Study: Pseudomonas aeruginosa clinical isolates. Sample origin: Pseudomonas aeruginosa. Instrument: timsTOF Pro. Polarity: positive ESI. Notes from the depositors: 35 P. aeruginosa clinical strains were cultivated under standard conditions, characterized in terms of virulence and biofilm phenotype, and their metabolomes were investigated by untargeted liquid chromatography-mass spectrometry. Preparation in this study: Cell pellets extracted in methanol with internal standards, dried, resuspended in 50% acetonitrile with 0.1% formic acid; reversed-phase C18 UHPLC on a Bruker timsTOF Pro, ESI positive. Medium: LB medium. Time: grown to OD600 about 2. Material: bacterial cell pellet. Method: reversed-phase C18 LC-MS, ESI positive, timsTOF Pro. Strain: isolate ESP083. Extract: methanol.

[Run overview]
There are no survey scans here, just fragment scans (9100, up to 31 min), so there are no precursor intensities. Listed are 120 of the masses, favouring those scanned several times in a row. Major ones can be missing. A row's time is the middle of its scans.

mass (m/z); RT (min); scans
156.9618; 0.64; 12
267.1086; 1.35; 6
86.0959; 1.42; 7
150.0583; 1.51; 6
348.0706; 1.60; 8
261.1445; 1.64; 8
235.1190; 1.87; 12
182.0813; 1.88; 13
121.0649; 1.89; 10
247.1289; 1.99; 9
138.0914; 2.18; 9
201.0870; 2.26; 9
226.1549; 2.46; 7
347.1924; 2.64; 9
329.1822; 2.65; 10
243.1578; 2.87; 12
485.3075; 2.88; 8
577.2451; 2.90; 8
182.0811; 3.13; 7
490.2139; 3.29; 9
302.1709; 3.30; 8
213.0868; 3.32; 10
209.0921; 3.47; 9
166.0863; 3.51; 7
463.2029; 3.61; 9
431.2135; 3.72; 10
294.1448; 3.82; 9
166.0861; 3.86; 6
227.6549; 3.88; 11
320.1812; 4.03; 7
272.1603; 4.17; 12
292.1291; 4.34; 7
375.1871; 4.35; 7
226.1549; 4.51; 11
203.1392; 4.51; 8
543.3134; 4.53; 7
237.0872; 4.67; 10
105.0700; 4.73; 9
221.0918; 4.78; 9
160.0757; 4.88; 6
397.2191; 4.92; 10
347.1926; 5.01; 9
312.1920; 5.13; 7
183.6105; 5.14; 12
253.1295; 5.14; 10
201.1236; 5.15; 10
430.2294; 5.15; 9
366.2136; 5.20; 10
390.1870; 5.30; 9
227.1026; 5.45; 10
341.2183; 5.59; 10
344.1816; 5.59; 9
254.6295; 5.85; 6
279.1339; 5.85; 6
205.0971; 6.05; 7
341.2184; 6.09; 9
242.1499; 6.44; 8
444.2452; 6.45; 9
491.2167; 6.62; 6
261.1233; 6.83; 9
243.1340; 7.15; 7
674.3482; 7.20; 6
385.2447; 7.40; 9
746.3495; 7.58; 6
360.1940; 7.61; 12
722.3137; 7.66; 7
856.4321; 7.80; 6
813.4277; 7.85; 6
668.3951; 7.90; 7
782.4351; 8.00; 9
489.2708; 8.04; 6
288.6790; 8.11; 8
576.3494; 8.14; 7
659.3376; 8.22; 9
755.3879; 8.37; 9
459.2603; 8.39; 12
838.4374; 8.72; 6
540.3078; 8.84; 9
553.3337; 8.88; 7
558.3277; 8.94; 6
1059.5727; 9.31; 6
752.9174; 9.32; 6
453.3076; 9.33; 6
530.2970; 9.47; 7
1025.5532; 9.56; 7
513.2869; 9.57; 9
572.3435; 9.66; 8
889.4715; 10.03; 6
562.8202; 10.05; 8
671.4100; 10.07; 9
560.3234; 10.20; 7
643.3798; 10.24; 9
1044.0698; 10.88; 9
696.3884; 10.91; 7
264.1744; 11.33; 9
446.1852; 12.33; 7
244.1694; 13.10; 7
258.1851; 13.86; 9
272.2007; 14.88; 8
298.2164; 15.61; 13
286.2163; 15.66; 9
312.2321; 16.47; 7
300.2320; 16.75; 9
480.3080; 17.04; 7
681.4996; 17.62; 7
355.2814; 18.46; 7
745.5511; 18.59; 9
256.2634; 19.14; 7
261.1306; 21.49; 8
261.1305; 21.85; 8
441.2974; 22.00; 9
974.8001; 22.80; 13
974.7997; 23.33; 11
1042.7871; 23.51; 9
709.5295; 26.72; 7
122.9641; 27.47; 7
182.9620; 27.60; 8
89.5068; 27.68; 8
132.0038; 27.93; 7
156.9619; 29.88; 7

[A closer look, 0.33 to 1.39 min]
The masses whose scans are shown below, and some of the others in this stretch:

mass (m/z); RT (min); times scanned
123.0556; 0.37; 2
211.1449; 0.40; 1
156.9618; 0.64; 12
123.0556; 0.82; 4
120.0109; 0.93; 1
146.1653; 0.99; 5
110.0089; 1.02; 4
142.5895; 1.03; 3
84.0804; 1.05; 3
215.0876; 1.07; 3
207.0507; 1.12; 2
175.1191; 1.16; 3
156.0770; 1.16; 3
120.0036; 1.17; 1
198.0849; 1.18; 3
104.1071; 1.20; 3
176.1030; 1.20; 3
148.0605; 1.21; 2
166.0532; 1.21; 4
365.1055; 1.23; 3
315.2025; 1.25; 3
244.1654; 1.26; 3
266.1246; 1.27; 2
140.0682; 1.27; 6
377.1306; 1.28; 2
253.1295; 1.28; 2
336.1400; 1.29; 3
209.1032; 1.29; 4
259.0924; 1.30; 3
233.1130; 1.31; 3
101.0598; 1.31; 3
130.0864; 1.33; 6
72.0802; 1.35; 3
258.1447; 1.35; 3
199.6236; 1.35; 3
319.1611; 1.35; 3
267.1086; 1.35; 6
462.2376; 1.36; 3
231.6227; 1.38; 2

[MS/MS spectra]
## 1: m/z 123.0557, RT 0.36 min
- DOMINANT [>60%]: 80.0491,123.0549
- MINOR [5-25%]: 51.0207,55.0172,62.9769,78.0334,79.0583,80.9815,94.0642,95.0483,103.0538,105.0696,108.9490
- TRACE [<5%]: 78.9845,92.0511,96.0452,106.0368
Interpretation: [M+H]+ of C6H6N2O, probably Nicotinamide, NC(=O)c1cccnc1. Confidence 0.83. Class: Pyridines and derivatives. This scan alone may not settle the call.
Annotated peaks:
- m/z 55.0172 C3H3O+ (C3H4N2 lost)
- m/z 78.0334 C5H4N+ (CH3NO lost)
- m/z 80.0491 C5H6N+ (HNCO lost)
- m/z 96.0452 C5H6NO+ (HCN lost)
- m/z 123.0549 C6H7N2O+ precursor
Possible structures for C6H6N2O [M+H]+ (probability):
- Nicotinamide, NC(=O)c1cccnc1: 0.83
- none of these: 0.17

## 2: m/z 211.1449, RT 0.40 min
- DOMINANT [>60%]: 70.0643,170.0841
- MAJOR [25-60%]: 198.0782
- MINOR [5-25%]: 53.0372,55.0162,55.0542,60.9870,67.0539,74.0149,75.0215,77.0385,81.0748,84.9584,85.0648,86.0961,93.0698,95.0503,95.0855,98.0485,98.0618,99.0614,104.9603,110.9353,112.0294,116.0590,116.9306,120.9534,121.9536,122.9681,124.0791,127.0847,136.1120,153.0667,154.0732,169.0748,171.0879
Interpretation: Tentative composition C11H19N2O2+. This scan alone may not settle the call. Some main peaks are unassigned, so the spectrum may be mixed.

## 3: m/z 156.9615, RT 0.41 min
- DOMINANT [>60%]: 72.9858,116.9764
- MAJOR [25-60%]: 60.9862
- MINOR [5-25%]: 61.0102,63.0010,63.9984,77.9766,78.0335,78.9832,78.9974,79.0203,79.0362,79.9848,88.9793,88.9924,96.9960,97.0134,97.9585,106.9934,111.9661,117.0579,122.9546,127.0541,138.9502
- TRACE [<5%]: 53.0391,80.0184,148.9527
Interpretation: Neutral losses: H2O to 138.9502. No confident formula. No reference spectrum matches.

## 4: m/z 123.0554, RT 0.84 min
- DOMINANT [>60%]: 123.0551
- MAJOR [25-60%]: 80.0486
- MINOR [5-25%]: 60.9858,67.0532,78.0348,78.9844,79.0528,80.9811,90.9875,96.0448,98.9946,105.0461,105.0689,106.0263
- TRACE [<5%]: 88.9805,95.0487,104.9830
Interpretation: Composition C6H7N2O+; not identified further. This scan alone may not settle the call.

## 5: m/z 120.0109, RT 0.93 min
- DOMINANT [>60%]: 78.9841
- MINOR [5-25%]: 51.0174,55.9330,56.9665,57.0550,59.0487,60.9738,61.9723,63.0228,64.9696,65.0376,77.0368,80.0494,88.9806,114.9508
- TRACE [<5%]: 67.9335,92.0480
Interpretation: Likely inorganic or metal-containing ion. Confidence 0.80.

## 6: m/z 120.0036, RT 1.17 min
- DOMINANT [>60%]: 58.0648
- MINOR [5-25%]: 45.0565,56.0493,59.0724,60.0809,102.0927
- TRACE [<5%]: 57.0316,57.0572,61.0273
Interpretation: No confident formula. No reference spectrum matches.

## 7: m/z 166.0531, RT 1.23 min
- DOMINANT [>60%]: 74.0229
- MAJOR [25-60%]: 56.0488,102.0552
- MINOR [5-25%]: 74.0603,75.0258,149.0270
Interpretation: [M+H]+ of C5H11NO3S, probably Methionine sulfoxide, C[S+]([O-])CCC(N)C(=O)O. Confidence 0.85. Class: Carboxylic acids and derivatives.
Annotated peaks:
- m/z 56.0488 C3H6N+
- m/z 74.0229 C2H4NO2+ (C3H8OS lost)
- m/z 74.0603 C3H8NO+ (C2H4O2S lost)
- m/z 102.0552 C4H8NO2+ from *CCC(N)C(=O)O
- m/z 149.0270 C5H9O3S+ (NH3 lost)
Possible structures for C5H11NO3S [M+H]+ (probability):
- Methionine sulfoxide, C[S+]([O-])CCC(N)C(=O)O: 0.85
- none of these: 0.15

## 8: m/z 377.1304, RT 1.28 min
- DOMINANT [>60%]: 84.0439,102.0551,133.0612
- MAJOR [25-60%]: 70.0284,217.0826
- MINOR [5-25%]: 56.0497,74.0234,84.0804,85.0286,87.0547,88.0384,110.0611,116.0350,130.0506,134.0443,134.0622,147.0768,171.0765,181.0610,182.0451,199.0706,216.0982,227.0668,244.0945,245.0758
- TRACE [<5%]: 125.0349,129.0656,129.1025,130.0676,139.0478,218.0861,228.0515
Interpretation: Tentatively Asp-Glu-Asn, NC(=O)CC(NC(=O)C(CCC(=O)O)NC(=O)C(N)CC(=O)O)C(=O)O or a related isomer (C13H20N4O9, [M+H]+). Confidence 0.52.
Annotated peaks:
- m/z 56.0497 C3H6N+
- m/z 70.0284 C3H4NO+
- m/z 74.0234 C2H4NO2+
- m/z 84.0439 C4H6NO+
- m/z 84.0804 C5H10N+
- m/z 85.0286 C4H5O2+
- m/z 87.0547 C3H7N2O+
- m/z 88.0384 C3H6NO2+
- m/z 102.0551 C4H8NO2+
- m/z 116.0350 C4H6NO3+
- m/z 125.0349 C5H5N2O2+
- m/z 129.0656 C5H9N2O2+
- m/z 129.1025 C6H13N2O+
- m/z 130.0506 C5H8NO3+
- m/z 133.0612 C4H9N2O3+
- m/z 134.0443 C4H8NO4+
- m/z 147.0768 C5H11N2O3+
- m/z 171.0765 C7H11N2O3+
- m/z 181.0610 C8H9N2O3+
- m/z 182.0451 C8H8NO4+
- m/z 199.0706 C8H11N2O4+
- m/z 216.0982 C8H14N3O4+
- m/z 217.0826 C8H13N2O5+
- m/z 227.0668 C9H11N2O5+
Possible structures for C13H20N4O9 [M+H]+ (probability):
- Asp-Glu-Asn, NC(=O)CC(NC(=O)C(CCC(=O)O)NC(=O)C(N)CC(=O)O)C(=O)O: 0.39
- none of these: 0.61

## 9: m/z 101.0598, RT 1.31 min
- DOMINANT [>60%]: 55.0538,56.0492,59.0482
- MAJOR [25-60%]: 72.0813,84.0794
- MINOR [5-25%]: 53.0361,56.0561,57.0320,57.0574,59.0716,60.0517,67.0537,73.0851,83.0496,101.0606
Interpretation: Neutral losses: H2O to 83.0496, C2H2O to 59.0482, CH2O2 to 55.0538. Fragments with one fitting formula: 83.0496 C5H7O+, 67.0537 C5H7+, 56.0492 C3H6N+, 55.0538 C4H7+. No confident formula. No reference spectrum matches.

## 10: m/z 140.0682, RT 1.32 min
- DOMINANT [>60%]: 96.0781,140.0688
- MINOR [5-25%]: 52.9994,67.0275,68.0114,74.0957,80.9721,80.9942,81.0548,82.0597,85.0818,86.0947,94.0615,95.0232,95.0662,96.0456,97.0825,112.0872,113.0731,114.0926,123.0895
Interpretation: Tentative composition C5H11NNaO2+. This scan alone may not settle the call. Confidence 0.85.
Annotated peaks:
- m/z 52.9994 CH2NaO+ (C4H9NO lost)
- m/z 68.0114 CH3NNaO+ (C4H8O lost)
- m/z 80.9942 C2H2NaO2+ (C3H9N lost)
- m/z 96.0781 C4H11NNa+ (CO2 lost)
- m/z 140.0688 C5H11NNaO2+ precursor

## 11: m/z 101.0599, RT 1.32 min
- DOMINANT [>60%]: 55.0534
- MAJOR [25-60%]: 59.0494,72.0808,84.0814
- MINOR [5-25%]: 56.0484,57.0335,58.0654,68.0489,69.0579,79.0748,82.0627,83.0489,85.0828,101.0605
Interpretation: Neutral losses: H2O to 83.0489, C2H2O to 59.0494, CH2O2 to 55.0534. Fragments with one fitting formula: 83.0489 C5H7O+, 59.0494 C3H7O+, 57.0335 C3H5O+. No confident formula. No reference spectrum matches.

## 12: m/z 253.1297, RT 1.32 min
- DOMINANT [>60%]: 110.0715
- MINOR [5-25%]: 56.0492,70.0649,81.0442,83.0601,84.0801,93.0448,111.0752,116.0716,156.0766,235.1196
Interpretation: Tentatively Histidylproline, NC(Cc1c[nH]cn1)C(=O)N1CCCC1C(=O)O or a related isomer (C11H16N4O3, [M+H]+). Confidence 0.64. Class: Carboxylic acids and derivatives.
Annotated peaks:
- m/z 56.0492 C3H6N+
- m/z 70.0649 C4H8N+
- m/z 81.0442 C4H5N2+
- m/z 83.0601 C4H7N2+
- m/z 84.0801 C5H10N+
- m/z 93.0448 C5H5N2+
- m/z 110.0715 C5H8N3+
- m/z 156.0766 C6H10N3O2+ (C5H7NO lost)
- m/z 235.1196 C11H15N4O2+ (H2O lost)
Possible structures for C11H16N4O3 [M+H]+ (probability):
- Histidylproline, NC(Cc1c[nH]cn1)C(=O)N1CCCC1C(=O)O: 0.43
- Pro-His, O=C(O)C(Cc1cnc[nH]1)NC(=O)C1CCCN1: 0.03
- none of these: 0.54

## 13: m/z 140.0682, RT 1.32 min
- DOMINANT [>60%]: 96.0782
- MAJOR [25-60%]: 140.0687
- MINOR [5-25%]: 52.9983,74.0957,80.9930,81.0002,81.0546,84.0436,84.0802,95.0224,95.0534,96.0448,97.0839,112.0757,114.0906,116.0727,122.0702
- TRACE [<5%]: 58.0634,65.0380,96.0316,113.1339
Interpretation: Tentative composition C5H11NNaO2+. This scan alone may not settle the call. Confidence 0.85.
Annotated peaks:
- m/z 65.0380 C5H5+
- m/z 84.0436 C4H6NO+
- m/z 96.0782 C4H11NNa+ (CO2 lost)
- m/z 140.0687 C5H11NNaO2+ precursor

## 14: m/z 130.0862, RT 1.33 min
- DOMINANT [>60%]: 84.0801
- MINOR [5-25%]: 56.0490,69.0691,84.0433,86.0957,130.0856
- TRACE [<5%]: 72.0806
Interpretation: C6H12NO2+; most likely C6H11NO2 as [M+H]+. No structure assigned. This scan alone may not settle the call. Confidence 0.92.
Annotated peaks:
- m/z 56.0490 C3H6N+ (C3H6O2 lost)
- m/z 69.0691 C5H9+ (CH3NO2 lost)
- m/z 72.0806 C4H10N+ (C2H2O2 lost)
- m/z 84.0801 C5H10N+ (CH2O2 lost)
- m/z 86.0957 C5H12N+ (CO2 lost)
- m/z 130.0856 C6H12NO2+ precursor
Possible structures for C6H11NO2 [M+H]+ (probability):
- Pipecolic acid, O=C(O)C1CCCCN1: 0.28
- 2-iminohexanoic acid, CCCCC(=N)C(=O)O: 0.04
- 1-Piperidine carboxylic acid, O=C(O)N1CCCCC1: 0.04
- 2-imino-3-methylpentanoic acid, CCC(C)C(=N)C(=O)O: 0.03
- none of these: 0.61

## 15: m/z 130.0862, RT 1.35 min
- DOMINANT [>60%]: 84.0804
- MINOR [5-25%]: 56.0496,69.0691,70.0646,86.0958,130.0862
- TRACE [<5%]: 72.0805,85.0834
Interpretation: Composition C6H12NO2+; not identified further. This scan alone may not settle the call. Confidence 0.98.
Annotated peaks:
- m/z 56.0496 C3H6N+ (C3H6O2 lost)
- m/z 69.0691 C5H9+ (CH3NO2 lost)
- m/z 70.0646 C4H8N+ (C2H4O2 lost)
- m/z 72.0805 C4H10N+ (C2H2O2 lost)
- m/z 84.0804 C5H10N+ (CH2O2 lost)
- m/z 86.0958 C5H12N+ (CO2 lost)
- m/z 130.0862 C6H12NO2+ precursor

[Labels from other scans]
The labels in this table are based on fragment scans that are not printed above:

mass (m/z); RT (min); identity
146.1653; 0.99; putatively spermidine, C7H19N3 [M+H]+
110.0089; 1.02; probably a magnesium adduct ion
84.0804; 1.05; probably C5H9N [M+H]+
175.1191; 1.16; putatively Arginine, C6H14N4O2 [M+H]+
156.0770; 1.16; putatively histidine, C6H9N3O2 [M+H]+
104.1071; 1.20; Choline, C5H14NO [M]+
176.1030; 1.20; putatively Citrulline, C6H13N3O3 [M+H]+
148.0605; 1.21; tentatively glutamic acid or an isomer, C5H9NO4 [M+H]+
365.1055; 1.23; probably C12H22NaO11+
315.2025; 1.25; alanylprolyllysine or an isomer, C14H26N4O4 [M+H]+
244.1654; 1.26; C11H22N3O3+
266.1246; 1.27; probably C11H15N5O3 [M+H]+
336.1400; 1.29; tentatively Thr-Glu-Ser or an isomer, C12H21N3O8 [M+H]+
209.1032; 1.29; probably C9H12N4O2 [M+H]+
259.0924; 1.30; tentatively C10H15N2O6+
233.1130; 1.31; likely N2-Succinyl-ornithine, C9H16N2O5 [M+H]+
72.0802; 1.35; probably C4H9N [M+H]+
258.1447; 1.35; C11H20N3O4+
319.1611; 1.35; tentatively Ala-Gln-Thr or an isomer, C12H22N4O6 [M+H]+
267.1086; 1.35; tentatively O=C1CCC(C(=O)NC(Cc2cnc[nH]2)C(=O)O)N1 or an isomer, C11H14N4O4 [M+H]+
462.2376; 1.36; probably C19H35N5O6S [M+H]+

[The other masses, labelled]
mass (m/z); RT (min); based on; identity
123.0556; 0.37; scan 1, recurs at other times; likely Nicotinamide, C6H6N2O [M+H]+ (perhaps background, or a peak's tail)
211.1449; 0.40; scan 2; tentatively C11H19N2O2+ (the spectrum may be mixed)
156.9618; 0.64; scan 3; not assigned
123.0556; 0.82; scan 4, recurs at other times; probably C6H7N2O+ (perhaps background, or a peak's tail)
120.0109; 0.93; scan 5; probably an inorganic or metal-containing ion
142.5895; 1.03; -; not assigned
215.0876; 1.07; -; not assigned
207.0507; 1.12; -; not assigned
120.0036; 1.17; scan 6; not assigned
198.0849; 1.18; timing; probably [M+Na]+ of the molecule that gives 176.1030 (putatively Citrulline)
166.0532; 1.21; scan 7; likely Methionine sulfoxide, C5H11NO3S [M+H]+
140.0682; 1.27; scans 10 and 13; tentatively C5H11NNaO2+
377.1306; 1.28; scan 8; tentatively Asp-Glu-Asn or an isomer, C13H20N4O9 [M+H]+
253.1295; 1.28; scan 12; tentatively Histidylproline or an isomer, C11H16N4O3 [M+H]+
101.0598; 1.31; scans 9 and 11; not assigned
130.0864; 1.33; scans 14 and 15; probably C6H11NO2 [M+H]+
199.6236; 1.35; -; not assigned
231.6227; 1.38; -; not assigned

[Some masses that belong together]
- At 1.20 min, 2 masses probably come from one molecule, putatively Citrulline (C6H13N3O3): 176.1030 [M+H]+ and 198.0849 [M+Na]+.